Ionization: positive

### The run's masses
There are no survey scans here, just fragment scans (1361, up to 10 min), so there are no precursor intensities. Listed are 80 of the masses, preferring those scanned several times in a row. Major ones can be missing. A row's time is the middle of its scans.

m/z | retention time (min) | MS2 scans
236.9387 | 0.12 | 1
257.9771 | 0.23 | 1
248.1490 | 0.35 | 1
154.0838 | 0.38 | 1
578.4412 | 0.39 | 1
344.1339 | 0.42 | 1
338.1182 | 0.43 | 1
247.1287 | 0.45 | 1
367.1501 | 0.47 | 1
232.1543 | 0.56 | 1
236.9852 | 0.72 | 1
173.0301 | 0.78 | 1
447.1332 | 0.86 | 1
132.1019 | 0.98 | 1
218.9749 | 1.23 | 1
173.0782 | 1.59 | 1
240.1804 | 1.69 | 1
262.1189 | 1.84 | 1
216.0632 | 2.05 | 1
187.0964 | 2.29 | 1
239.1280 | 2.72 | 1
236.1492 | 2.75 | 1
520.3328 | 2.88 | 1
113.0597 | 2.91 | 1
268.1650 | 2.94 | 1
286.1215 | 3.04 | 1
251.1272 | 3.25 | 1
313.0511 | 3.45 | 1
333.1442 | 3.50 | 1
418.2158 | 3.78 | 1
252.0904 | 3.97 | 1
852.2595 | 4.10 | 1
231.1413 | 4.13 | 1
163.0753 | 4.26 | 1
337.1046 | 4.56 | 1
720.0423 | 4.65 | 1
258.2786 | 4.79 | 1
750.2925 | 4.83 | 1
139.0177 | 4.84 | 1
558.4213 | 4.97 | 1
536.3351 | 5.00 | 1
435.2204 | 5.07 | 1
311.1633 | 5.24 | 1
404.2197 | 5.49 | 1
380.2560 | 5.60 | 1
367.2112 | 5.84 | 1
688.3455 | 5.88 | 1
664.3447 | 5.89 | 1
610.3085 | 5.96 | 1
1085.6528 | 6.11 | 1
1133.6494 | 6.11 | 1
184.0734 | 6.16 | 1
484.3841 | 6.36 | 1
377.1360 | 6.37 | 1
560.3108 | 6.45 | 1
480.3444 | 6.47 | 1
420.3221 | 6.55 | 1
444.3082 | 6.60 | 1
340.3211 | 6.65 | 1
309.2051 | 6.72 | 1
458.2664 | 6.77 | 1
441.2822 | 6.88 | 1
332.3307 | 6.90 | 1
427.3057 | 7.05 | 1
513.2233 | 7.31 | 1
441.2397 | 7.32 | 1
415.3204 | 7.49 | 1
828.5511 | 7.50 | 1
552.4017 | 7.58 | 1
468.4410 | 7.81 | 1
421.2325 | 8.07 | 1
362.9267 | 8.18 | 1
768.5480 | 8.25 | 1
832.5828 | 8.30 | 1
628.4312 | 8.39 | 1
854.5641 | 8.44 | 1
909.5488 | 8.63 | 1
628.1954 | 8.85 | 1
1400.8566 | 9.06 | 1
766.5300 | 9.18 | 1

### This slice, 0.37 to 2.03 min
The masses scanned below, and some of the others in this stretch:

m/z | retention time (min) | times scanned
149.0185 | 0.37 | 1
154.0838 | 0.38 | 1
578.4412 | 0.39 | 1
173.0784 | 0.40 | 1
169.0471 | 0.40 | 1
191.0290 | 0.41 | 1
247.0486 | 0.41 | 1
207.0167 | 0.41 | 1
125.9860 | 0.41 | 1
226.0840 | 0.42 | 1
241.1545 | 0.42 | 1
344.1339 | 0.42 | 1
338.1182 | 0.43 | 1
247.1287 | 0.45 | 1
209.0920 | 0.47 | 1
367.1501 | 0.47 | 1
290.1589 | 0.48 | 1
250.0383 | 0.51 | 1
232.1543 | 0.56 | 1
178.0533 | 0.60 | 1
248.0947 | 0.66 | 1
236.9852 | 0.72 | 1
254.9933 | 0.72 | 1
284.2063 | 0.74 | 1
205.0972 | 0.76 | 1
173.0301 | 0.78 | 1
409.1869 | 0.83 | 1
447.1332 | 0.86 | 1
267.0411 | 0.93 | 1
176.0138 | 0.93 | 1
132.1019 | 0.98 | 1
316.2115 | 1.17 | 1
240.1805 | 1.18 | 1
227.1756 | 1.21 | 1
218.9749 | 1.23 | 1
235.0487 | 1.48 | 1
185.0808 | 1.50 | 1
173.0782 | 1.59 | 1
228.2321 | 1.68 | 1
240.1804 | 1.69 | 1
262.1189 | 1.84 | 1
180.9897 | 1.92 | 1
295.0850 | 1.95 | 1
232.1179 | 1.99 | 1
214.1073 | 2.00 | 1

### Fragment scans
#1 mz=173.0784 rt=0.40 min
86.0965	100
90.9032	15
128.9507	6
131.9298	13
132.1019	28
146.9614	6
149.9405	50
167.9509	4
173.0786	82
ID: Likely inorganic or metal-containing ion. This scan alone may not settle the call. (p = 0.78)

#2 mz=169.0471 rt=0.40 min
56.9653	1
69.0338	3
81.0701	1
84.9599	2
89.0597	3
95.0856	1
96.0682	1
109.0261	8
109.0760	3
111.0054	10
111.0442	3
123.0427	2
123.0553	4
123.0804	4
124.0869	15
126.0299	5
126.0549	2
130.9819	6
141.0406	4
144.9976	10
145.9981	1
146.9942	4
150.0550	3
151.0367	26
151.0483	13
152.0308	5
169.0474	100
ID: Ion formula probably C6H10NaO4+.

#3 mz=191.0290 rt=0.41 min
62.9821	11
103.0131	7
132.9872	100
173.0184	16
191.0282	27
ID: Likely inorganic or metal-containing ion. (p = 0.80)

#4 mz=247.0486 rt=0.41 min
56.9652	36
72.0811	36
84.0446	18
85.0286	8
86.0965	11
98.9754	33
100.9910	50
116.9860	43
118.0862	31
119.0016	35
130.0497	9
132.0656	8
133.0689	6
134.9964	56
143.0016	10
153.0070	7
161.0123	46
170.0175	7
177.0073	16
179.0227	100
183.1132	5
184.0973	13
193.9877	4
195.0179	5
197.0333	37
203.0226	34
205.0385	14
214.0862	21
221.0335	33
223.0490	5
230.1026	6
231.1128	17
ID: Probably not a sample metabolite as such: calcium adduct ion, CaC8H15O6+. (p = 0.95)

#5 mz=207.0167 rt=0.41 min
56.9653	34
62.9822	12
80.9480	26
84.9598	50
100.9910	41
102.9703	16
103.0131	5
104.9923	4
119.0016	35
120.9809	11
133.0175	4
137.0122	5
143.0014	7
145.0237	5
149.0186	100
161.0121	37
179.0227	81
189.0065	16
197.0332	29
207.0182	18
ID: Probably not a sample metabolite as such: calcium adduct ion, CaC5H11O6+. (p = 0.76)

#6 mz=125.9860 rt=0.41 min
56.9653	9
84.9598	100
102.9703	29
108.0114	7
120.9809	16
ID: Probably not a sample metabolite as such: calcium adduct ion, CaC3H4NO2+. (p = 0.65)

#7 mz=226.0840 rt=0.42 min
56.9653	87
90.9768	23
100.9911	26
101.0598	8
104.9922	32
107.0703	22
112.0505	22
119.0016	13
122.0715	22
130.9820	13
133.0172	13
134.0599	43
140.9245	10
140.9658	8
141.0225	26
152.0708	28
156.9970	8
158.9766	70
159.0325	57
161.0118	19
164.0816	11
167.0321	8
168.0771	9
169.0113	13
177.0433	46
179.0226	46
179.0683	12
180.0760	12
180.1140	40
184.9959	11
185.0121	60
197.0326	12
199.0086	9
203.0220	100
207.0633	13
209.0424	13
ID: Probably not a sample metabolite as such: calcium adduct ion, CaC6H17N3O2Na+. (p = 0.52)

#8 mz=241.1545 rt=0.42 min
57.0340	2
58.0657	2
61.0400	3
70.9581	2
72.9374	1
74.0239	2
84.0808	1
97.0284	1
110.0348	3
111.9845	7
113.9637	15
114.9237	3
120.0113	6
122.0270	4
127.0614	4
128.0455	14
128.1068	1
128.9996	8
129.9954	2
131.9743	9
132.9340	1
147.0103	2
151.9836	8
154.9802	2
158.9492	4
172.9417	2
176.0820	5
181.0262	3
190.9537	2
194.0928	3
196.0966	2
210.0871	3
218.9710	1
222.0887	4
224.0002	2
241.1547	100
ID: Composition C12H21N2O3+; not identified further. This scan alone may not settle the call.

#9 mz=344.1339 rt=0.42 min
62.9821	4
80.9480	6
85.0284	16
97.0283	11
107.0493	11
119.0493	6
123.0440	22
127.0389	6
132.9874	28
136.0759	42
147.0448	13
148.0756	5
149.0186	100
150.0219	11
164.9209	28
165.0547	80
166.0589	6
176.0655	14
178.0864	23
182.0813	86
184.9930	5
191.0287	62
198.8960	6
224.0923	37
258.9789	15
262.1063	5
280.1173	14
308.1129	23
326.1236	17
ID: C15H22NO8+; most likely C15H21NO8 as [M+H]+. No structure assigned. (p = 0.97).
Peak assignments:
- 85.0284 C4H5O2+
- 97.0283 C5H5O2+
- 107.0493 C7H7O+
- 119.0493 C8H7O+
- 123.0440 C7H7O2+
- 127.0389 C6H7O3+
- 136.0759 C8H10NO+
- 147.0448 C9H7O2+
- 148.0756 C9H10NO+
- 165.0547 C9H9O3+
- 178.0864 C10H12NO2+
- 182.0813 C9H12NO3+
- 224.0923 C11H14NO4+
- 280.1173 C14H18NO5+ (loss of CH2O2 + H2O)
- 308.1129 C15H18NO6+ (loss of 2 H2O)
- 326.1236 C15H20NO7+ (loss of H2O)
Candidates for C15H21NO8 [M+H]+, with the chance of each:
- O=C(O)C(Cc1ccc(O)cc1)NC1OC(CO)C(O)C(O)C1O, p=0.30
- O=CC(NC(Cc1ccc(O)cc1)C(=O)O)C(O)C(O)C(O)CO (in silico), p=0.05
- N-(1-deoxy-fructopyranos-1-yl)-tyrosine betaine, O=C(O)C(Cc1ccc(O)cc1)NCC1(O)OCC(O)C(O)C1O, p=0.05
- O=C(O)C(Cc1ccc(O)cc1)NC1(CO)OC(CO)C(O)C1O, p=0.03
- other, p=0.57

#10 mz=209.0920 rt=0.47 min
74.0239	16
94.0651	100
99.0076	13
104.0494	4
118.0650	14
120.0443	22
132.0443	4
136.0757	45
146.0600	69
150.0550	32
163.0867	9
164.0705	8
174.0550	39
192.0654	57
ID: Neutral formula C10H12N2O3 ([M+H]+); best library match Kynurenine, SMILES Nc1ccccc1C(=O)CC(N)C(=O)O. No standard was run, so an isomer is possible.
Peak assignments:
- 74.0239 C2H4NO2+
- 94.0651 C6H8N+ from *c1ccccc1N
- 99.0076 C4H3O3+
- 104.0494 C7H6N+
- 118.0650 C8H8N+ (loss of C2H5NO3)
- 120.0443 C7H6NO+ from *C(=O)c1ccccc1N
- 132.0443 C8H6NO+ (loss of C2H7NO2)
- 136.0757 C8H10NO+ from *CC(=O)c1ccccc1N
- 146.0600 C9H8NO+ (loss of CH5NO2)
- 150.0550 C8H8NO2+ (loss of C2H5NO)
- 163.0867 C9H11N2O+ (loss of CH2O2)
- 164.0705 C9H10NO2+ (loss of CH3NO)
- 174.0550 C10H8NO2+ (loss of H2O + NH3)
- 192.0654 C10H10NO3+ (loss of NH3)

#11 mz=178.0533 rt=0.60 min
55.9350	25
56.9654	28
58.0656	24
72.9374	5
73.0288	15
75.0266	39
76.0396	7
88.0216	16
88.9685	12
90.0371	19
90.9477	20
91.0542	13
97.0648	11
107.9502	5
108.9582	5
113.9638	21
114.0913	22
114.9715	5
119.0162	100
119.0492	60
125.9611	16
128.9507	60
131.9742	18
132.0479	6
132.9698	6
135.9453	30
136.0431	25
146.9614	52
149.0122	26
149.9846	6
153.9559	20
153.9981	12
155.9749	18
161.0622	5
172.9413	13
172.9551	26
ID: C6H12NO3S+; most likely C6H11NO3S as [M+H]+. No structure assigned. Much of the strong signal is not assigned to this ion.

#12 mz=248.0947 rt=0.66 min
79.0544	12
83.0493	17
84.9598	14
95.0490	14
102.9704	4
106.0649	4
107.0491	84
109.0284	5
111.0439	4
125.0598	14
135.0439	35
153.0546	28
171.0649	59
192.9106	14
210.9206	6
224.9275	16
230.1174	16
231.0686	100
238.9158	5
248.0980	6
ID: Ion formula probably C10H18NO4S+. (p = 0.80).
Peak assignments:
- 79.0544 C6H7+
- 83.0493 C5H7O+
- 95.0490 C6H7O+
- 106.0649 C7H8N+
- 107.0491 C7H7O+
- 109.0284 C6H5O2+
- 111.0439 C6H7O2+
- 125.0598 C7H9O2+
- 135.0439 C8H7O2+
- 153.0546 C8H9O3+
- 171.0649 C8H11O4+ (loss of C2H7NS)
- 231.0686 C10H15O4S+ (loss of NH3)
- 248.0980 C10H18NO4S+ precursor

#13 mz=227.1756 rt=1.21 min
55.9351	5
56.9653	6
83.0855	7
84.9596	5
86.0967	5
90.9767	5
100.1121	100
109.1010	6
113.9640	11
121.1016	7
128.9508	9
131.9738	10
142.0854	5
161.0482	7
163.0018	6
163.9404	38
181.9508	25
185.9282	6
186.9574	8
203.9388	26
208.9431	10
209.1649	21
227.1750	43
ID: Ion formula probably C12H23N2O2+. (p = 0.80).
Peak assignments:
- 83.0855 C6H11+
- 86.0967 C5H12N+
- 100.1121 C6H14N+
- 109.1010 C8H13+
- 121.1016 C9H13+
- 142.0854 C7H12NO2+ (loss of C5H11N)
- 209.1649 C12H21N2O+ (loss of H2O)
- 227.1750 C12H23N2O2+ precursor
Candidates for C12H22N2O2 [M+H]+, with the chance of each:
- 1,8-diazacyclotetradecane-2,7-dione, O=C1CCCCC(=O)NCCCCCCN1, p=0.35
- 3-(2-methylbutyl)-6-propan-2-ylpiperazine-2,5-dione, CCC(C)CC1NC(=O)C(C(C)C)NC1=O, p=0.04
- other, p=0.61

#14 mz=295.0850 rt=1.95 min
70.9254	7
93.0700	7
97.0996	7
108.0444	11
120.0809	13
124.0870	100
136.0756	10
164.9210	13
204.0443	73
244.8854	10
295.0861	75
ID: C12H15N4O3S+; most likely C12H14N4O3S as [M+H]+. No structure assigned. This scan alone may not settle the call. (p = 0.83).
Peak assignments:
- 93.0700 C7H9+
- 108.0444 C6H6NO+
- 120.0809 C8H10N+
- 124.0870 C6H10N3+
- 136.0756 C8H10NO+
- 204.0443 C6H10N3O3S+ (loss of C6H5N)
- 295.0861 C12H15N4O3S+ precursor
Candidates for C12H14N4O3S [M+H]+, with the chance of each:
- Cc1cc(C)nc(NS(=O)(=O)c2ccc(N)c(O)c2)n1, p=0.07
- Cc1cc(C)nc(NS(=O)(=O)c2ccc(O)c(N)c2)n1, p=0.04
- Cc1cc(C)nc(NS(=O)(=O)c2ccc(NO)cc2)n1, p=0.04
- Cc1cc(NS(=O)(=O)c2ccc(N)c(O)c2)nc(C)n1 (in silico), p=0.03
- other, p=0.82

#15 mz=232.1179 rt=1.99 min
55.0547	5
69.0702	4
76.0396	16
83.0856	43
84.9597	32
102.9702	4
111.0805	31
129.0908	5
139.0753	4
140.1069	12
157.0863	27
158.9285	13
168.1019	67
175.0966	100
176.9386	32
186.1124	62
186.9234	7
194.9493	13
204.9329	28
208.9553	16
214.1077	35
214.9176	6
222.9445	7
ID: C10H17NO5, [M+H]+: Suberyl glycine or an isomer (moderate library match). O=C(O)CCCCCCC(O)=NCC(=O)O.
Peak assignments:
- 55.0547 C4H7+
- 69.0702 C5H9+
- 76.0396 C2H6NO2+
- 83.0856 C6H11+
- 111.0805 C7H11O+
- 129.0908 C7H13O2+
- 139.0753 C8H11O2+ (loss of C2H7NO3)
- 140.1069 C8H14NO+ (loss of C2H4O4)
- 157.0863 C8H13O3+ (loss of C2H5NO2)
- 168.1019 C9H14NO2+ (loss of CH2O2 + H2O)
- 175.0966 C8H15O4+ (loss of C2H3NO)
- 186.1124 C9H16NO3+ (loss of CH2O2)
- 214.1077 C10H16NO4+ (loss of H2O)

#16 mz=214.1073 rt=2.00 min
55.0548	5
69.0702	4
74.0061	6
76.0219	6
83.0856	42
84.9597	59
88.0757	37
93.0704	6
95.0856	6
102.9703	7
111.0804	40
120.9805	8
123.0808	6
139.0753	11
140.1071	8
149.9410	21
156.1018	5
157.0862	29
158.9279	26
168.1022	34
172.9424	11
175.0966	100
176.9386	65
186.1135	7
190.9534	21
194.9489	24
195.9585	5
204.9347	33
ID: Comes out with scan 15, and together they fit one molecule, C10H17NO5, as [M+H]+ there and [M+H-H2O]+ here. [M+H-H2O]+ of C10H17NO5: Suberyl glycine, O=C(O)CCCCCCC(=O)NCC(=O)O. (p = 0.91).
Peak assignments:
- 55.0548 C4H7+
- 69.0702 C5H9+
- 83.0856 C6H11+
- 88.0757 C4H10NO+
- 93.0704 C7H9+
- 95.0856 C7H11+
- 111.0804 C7H11O+
- 123.0808 C8H11O+ (loss of C2H5NO3)
- 139.0753 C8H11O2+ (loss of C2H5NO2)
- 140.1071 C8H14NO+ (loss of C2H2O3)
- 156.1018 C8H14NO2+ (loss of C2H2O2)
- 157.0862 C8H13O3+ from *C(=O)CCCCCCC(=O)O
- 168.1022 C9H14NO2+ (loss of CH2O2)
- 175.0966 C8H15O4+ (loss of C2HN)
- 186.1135 C9H16NO3+ (loss of CO)
Candidates for C10H17NO5 [M+H-H2O]+, with the chance of each:
- Suberyl glycine, O=C(O)CCCCCCC(=O)NCC(=O)O, p=0.91
- other, p=0.09

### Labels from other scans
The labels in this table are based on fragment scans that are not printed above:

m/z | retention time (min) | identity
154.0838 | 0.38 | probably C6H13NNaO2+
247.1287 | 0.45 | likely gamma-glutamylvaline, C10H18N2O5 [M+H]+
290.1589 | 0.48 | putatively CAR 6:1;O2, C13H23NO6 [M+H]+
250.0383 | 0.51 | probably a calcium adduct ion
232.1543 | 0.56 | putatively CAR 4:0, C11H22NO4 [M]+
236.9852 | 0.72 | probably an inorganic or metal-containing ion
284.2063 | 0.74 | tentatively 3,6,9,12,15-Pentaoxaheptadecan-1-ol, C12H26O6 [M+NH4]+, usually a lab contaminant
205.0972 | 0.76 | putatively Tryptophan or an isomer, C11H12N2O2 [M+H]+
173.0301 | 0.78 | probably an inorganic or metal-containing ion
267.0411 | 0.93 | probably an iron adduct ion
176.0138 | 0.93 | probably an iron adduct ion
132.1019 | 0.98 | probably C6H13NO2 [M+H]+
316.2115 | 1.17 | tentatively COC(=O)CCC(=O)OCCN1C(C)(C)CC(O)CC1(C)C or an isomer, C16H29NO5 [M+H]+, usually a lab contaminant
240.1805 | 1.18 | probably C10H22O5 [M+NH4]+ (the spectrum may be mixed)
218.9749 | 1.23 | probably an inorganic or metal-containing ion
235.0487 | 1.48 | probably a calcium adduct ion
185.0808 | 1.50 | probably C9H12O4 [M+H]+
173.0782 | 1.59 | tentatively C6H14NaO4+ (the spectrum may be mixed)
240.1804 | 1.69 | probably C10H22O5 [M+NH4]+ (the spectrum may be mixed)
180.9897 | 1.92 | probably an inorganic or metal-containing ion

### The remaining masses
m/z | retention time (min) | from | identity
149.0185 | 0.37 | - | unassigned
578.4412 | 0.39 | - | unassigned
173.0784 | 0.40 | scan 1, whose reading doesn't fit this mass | unassigned
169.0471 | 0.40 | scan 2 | tentatively C6H10NaO4+
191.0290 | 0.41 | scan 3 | probably an inorganic or metal-containing ion
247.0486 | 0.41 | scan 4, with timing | probably [M+K]+ of the molecule that gives 209.0920 (putatively Kynurenine)
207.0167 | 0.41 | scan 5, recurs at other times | probably a calcium adduct ion (perhaps background, or a peak's tail)
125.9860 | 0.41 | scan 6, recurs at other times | probably a calcium adduct ion (perhaps background, or a peak's tail)
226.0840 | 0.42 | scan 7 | probably a calcium adduct ion
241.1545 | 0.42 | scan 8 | probably C12H21N2O3+
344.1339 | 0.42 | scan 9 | probably C15H21NO8 [M+H]+
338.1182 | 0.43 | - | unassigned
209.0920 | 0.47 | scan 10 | putatively Kynurenine, C10H12N2O3 [M+H]+
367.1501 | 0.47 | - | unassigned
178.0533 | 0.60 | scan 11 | probably C6H11NO3S [M+H]+ (the spectrum may be mixed)
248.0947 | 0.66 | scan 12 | tentatively C10H18NO4S+
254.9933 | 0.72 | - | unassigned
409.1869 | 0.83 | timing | probably [2M+H]+ of the molecule that gives 205.0972 (putatively Tryptophan or an isomer)
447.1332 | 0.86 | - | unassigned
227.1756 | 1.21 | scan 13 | tentatively C12H23N2O2+
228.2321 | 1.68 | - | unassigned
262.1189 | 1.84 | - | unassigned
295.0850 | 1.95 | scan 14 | probably C12H14N4O3S [M+H]+
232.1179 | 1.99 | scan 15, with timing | probably [M+H]+ of the molecule that gives 214.1073 (Suberyl glycine)
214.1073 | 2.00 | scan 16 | Suberyl glycine, C10H17NO5 [M+H-H2O]+

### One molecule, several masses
- At 0.47 min, 2 masses probably come from one molecule, putatively Kynurenine (C10H12N2O3): 209.0920 [M+H]+ and 247.0486 [M+K]+.
- At 0.76 min, 2 masses probably come from one molecule, putatively Tryptophan or an isomer (C11H12N2O2): 205.0972 [M+H]+ and 409.1869 [2M+H]+.
- At 2.00 min, 2 masses probably come from one molecule, Suberyl glycine (C10H17NO5): 214.1073 [M+H-H2O]+ and 232.1179 [M+H]+.